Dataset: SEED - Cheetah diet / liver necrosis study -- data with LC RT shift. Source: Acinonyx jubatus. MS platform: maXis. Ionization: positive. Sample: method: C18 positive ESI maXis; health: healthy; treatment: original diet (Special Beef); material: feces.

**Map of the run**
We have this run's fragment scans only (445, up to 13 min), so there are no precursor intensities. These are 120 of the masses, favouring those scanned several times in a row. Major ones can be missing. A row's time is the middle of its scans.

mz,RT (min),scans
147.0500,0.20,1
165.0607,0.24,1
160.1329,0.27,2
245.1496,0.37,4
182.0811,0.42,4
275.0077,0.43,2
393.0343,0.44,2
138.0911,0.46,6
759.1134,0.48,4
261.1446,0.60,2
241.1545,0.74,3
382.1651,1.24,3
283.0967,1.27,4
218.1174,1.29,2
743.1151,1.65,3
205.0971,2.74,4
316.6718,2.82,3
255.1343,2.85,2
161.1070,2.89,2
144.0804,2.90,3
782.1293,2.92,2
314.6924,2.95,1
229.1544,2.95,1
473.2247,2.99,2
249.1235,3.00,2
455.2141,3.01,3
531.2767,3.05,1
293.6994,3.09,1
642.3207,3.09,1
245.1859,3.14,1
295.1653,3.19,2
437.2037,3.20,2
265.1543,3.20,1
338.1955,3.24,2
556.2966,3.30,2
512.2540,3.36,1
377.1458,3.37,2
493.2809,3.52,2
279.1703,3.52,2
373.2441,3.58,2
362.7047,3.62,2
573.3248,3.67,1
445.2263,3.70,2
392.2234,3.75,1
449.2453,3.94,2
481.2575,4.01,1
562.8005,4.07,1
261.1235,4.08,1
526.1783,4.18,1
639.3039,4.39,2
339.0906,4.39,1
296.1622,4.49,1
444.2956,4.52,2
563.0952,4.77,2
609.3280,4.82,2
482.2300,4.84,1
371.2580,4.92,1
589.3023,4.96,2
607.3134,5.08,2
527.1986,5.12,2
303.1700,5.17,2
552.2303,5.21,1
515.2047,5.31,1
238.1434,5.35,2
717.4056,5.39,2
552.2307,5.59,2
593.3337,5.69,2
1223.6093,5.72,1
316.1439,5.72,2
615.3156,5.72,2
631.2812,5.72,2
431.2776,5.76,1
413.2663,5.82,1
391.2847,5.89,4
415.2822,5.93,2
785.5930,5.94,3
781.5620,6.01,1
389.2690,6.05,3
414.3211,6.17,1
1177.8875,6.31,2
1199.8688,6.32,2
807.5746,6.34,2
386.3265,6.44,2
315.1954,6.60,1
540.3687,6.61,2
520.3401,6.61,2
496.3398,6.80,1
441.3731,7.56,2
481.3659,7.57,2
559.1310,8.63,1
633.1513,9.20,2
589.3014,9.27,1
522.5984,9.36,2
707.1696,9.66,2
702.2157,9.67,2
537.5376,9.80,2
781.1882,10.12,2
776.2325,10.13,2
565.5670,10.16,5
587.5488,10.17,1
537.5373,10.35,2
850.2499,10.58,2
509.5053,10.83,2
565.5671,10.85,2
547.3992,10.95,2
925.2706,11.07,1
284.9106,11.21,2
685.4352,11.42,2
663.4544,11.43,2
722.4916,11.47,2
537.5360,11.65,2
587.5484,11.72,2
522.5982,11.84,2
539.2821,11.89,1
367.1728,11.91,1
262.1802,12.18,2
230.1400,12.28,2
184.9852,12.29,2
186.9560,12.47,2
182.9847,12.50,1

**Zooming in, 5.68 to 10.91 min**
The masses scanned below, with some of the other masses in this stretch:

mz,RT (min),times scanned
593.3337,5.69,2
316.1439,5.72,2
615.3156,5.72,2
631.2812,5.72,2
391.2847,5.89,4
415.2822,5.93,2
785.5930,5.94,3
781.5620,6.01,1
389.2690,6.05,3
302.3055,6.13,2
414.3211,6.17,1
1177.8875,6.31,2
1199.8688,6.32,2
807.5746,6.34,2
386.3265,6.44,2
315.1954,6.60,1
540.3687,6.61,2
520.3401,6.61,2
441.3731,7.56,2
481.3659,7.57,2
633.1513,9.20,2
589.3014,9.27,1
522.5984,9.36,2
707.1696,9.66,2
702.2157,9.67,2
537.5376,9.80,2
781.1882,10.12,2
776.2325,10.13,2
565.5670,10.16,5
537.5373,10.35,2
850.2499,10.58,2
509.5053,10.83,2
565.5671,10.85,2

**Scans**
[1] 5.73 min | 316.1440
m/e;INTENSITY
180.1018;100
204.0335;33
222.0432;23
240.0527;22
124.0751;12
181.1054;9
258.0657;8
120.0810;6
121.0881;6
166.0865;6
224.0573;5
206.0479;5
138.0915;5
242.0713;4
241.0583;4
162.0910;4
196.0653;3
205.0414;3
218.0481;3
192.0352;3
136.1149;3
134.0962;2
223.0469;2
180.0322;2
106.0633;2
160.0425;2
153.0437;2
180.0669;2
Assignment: Likely calcium adduct ion: CaC13H26NO5+. (p = 0.51)

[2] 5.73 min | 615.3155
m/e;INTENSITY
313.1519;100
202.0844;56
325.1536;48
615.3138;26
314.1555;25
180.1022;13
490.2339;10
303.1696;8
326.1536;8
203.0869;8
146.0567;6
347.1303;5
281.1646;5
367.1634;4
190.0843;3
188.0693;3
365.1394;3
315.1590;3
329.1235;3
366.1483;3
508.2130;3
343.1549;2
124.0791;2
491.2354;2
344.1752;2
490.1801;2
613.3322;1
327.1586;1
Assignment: Assigned product ions: 326.1536 C23H20NO+, 325.1536 C19H21N2O3+, 313.1519 C16H22N2NaO3+, 303.1696 C17H23N2O3+, 281.1646 C18H21N2O+, 180.1022 C10H14NO2+. [M+Na]+ of C33H44N4O6, probably Urobilinogen, CCC1=C(C)C(Cc2[nH]c(Cc3[nH]c(CC4NC(=O)C(C)=C4CC)c(C)c3CCC(=O)O)c(CCC(=O)O)c2C)NC1=O. (p = 0.71). Likely class: Tetrapyrroles and derivatives.
Structure candidates for C33H44N4O6 [M+Na]+, most likely first:
Urobilinogen, CCC1=C(C)C(Cc2[nH]c(Cc3[nH]c(CC4NC(=O)C(C)=C4CC)c(C)c3CCC(=O)O)c(CCC(=O)O)c2C)NC1=O (0.71)
CCC1=C(C)C(Cc2[nH]c(Cc3[nH]c(CC4NC(=O)C(CC)=C4C)c(C)c3CCC(=O)O)c(CCC(=O)O)c2C)NC1=O (0.08)
other (0.21)

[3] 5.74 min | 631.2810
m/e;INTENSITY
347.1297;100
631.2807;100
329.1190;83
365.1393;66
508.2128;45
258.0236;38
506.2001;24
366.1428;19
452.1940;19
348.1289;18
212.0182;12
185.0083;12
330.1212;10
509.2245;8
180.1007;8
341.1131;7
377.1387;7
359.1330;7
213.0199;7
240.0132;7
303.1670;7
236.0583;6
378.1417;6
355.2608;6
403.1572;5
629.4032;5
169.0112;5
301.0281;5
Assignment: Candidate ion formulas, none certain: C27H43N4O13+, score 0.26.

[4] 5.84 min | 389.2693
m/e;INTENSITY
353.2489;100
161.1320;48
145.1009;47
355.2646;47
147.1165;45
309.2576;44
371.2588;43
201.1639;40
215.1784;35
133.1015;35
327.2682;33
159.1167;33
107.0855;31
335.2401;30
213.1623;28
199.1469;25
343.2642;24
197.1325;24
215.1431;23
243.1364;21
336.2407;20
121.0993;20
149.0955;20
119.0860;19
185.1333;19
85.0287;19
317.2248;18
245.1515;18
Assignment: Fragments: 161.1320 C12H17+, 145.1009 C11H13+. Composition C24H37O4+; not identified further. (p = 1.00) Likely class: Steroids and steroid derivatives.

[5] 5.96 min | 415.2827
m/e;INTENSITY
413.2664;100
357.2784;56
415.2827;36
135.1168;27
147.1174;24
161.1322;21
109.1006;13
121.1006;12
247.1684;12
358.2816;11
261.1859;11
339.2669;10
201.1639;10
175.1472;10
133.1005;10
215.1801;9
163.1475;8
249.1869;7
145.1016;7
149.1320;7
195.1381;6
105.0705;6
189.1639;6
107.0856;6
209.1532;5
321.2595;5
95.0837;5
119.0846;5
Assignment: Composition C24H40NaO4+; not identified further. (p = 1.00) Likely class: Steroids and steroid derivatives.

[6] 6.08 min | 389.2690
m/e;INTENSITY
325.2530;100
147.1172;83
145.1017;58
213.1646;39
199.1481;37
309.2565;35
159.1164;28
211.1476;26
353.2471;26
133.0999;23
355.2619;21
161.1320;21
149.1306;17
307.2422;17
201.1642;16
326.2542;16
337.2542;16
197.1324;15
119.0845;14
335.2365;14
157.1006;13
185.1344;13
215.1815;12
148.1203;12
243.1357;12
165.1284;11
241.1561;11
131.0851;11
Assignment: Assigned ions: 325.2530 C23H33O+, 147.1172 C11H15+, 145.1017 C11H13+. [M+H]+ of C24H36O4; best candidate, uncertain: 3,12-Diketocholanic acid, CC(CCC(=O)O)C1CCC2C3CCC4CC(=O)CCC4(C)C3CC(=O)C12C. (p = 0.68). Likely class: Steroids and steroid derivatives.
Structure candidates for C24H36O4 [M+H]+, most likely first:
3,12-Diketocholanic acid, CC(CCC(=O)O)C1CCC2C3CCC4CC(=O)CCC4(C)C3CC(=O)C12C (0.68)
7,12-Dioxo-5beta-cholan-24-oic acid, CC(CCC(=O)O)C1CCC2C3C(=O)CC4CCCCC4(C)C3CC(=O)C12C (0.03)
other (0.29)

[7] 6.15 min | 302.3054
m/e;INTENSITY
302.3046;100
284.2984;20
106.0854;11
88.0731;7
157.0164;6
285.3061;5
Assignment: C18H40NO2+; most likely C18H39NO2 as [M+H]+. No structure assigned.

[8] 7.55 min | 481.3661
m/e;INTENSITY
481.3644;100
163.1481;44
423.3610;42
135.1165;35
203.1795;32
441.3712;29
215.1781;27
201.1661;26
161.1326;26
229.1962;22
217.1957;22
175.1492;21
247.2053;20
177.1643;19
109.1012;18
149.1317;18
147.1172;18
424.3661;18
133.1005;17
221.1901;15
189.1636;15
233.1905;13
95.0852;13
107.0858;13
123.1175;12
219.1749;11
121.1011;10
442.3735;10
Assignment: C30H50NaO3+; most likely C30H50O3 as [M+Na]+. No structure assigned. (p = 0.87)

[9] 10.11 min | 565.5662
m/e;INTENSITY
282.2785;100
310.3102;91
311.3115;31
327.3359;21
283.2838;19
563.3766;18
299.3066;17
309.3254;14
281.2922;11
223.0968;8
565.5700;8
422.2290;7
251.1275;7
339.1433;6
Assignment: Assigned product ions: 327.3359 C20H43N2O+, 310.3102 C20H40NO+, 309.3254 C20H41N2+, 282.2785 C18H36NO+. [M+H]+ of C36H72N2O2; probably N-[2-(hexadecanoylamino)ethyl]octadecanamide, CCCCCCCCCCCCCCCCCC(=O)NCCNC(=O)CCCCCCCCCCCCCCC or a near isomer. (p = 0.73) Likely class: Fatty Acyls.

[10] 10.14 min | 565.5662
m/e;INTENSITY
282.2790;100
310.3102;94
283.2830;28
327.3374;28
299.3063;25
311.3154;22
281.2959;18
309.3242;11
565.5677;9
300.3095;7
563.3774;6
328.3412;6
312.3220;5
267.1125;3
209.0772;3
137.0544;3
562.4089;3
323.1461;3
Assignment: Fragments: 327.3374 C20H43N2O+, 310.3102 C20H40NO+, 299.3063 C18H39N2O+, 282.2790 C18H36NO+. [M+H]+ of C36H72N2O2; probably N-[2-(hexadecanoylamino)ethyl]octadecanamide, CCCCCCCCCCCCCCCCCC(=O)NCCNC(=O)CCCCCCCCCCCCCCC or a near isomer. (p = 0.73) Likely class: Fatty Acyls.

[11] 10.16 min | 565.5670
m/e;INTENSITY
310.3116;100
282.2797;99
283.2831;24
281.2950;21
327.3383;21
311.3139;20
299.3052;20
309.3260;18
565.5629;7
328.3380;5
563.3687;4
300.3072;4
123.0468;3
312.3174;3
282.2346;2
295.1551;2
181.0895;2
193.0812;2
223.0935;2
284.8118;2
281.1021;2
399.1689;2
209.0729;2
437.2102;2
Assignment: Fragment formulas: 309.3260 C20H41N2+, 299.3052 C18H39N2O+, 282.2797 C18H36NO+, 281.2950 C18H37N2+. Composition C36H73N2O2+; not identified further.

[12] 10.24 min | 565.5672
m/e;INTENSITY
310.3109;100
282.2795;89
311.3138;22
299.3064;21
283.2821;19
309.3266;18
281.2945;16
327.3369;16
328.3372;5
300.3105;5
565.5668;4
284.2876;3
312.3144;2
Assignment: Assigned product ions: 310.3109 C20H40NO+, 309.3266 C20H41N2+, 282.2795 C18H36NO+. [M+H]+ of C36H72N2O2; probably N-[2-(hexadecanoylamino)ethyl]octadecanamide, CCCCCCCCCCCCCCCCCC(=O)NCCNC(=O)CCCCCCCCCCCCCCC or a near isomer. (p = 0.73) Likely class: Fatty Acyls.

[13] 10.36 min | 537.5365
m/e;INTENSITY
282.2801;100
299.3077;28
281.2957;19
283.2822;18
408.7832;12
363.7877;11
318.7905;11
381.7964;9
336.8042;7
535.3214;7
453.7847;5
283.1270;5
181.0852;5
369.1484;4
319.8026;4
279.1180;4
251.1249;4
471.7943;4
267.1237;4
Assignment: Composition C34H69N2O2+; not identified further.

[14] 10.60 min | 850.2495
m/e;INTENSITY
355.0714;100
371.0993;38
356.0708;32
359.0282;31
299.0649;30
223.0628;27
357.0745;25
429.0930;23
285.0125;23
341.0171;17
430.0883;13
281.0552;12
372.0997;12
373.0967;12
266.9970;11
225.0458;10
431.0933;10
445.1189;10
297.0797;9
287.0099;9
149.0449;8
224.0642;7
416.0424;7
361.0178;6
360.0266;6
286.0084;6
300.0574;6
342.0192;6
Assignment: Reads as siloxane background ion. (p = 0.95)

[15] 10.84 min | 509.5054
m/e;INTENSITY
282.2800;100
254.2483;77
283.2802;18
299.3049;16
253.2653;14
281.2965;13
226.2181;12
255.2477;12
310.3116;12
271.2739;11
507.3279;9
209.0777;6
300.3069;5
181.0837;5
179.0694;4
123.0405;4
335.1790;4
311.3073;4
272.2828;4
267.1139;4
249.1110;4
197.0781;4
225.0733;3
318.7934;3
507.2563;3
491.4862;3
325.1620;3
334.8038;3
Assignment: Composition C32H65N2O2+; not identified further. This scan alone may not settle the call.

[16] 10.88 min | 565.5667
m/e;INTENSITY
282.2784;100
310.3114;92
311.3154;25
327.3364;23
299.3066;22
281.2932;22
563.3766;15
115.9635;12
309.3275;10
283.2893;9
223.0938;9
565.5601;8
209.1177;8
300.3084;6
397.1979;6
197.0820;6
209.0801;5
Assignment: Composition C36H73N2O2+; not identified further. This scan alone may not settle the call.

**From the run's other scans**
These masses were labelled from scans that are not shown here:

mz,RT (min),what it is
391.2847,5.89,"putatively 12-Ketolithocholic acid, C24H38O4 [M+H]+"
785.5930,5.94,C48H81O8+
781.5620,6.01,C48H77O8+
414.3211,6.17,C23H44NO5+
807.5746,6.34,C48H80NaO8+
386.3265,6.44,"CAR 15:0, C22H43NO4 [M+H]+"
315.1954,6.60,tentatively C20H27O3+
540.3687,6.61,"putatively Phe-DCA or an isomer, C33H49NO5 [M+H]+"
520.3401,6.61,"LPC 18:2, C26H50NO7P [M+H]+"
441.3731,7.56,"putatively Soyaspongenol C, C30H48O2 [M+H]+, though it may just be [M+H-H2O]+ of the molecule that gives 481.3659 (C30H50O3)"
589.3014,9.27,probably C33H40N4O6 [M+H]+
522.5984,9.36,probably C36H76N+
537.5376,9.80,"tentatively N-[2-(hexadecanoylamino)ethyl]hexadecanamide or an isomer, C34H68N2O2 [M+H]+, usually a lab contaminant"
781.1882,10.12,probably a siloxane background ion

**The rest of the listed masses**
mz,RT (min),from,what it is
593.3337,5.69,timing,probably [M+H]+ of the molecule that gives 615.3156 (likely Urobilinogen)
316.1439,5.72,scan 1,probably a calcium adduct ion
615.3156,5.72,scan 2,"likely Urobilinogen, C33H44N4O6 [M+Na]+"
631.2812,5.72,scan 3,unlabelled
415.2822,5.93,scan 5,C24H40NaO4+
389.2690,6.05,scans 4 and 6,"tentatively 3,12-Diketocholanic acid, C24H36O4 [M+H]+"
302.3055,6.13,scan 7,probably C18H39NO2 [M+H]+
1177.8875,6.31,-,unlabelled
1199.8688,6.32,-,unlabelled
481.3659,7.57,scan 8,probably C30H50O3 [M+Na]+
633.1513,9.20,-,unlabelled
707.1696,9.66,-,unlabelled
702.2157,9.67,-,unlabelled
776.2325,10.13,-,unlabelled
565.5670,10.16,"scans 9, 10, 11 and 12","likely N-[2-(hexadecanoylamino)ethyl]octadecanamide or an isomer, C36H72N2O2 [M+H]+, usually a lab contaminant"
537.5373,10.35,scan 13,probably C34H69N2O2+
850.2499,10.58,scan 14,probably a siloxane background ion
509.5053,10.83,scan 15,probably C32H65N2O2+
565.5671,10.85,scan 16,probably C36H73N2O2+

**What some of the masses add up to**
- At 5.72 min, 2 masses probably come from one molecule, likely Urobilinogen (C33H44N4O6): 615.3156 [M+Na]+ and 593.3337 [M+H]+.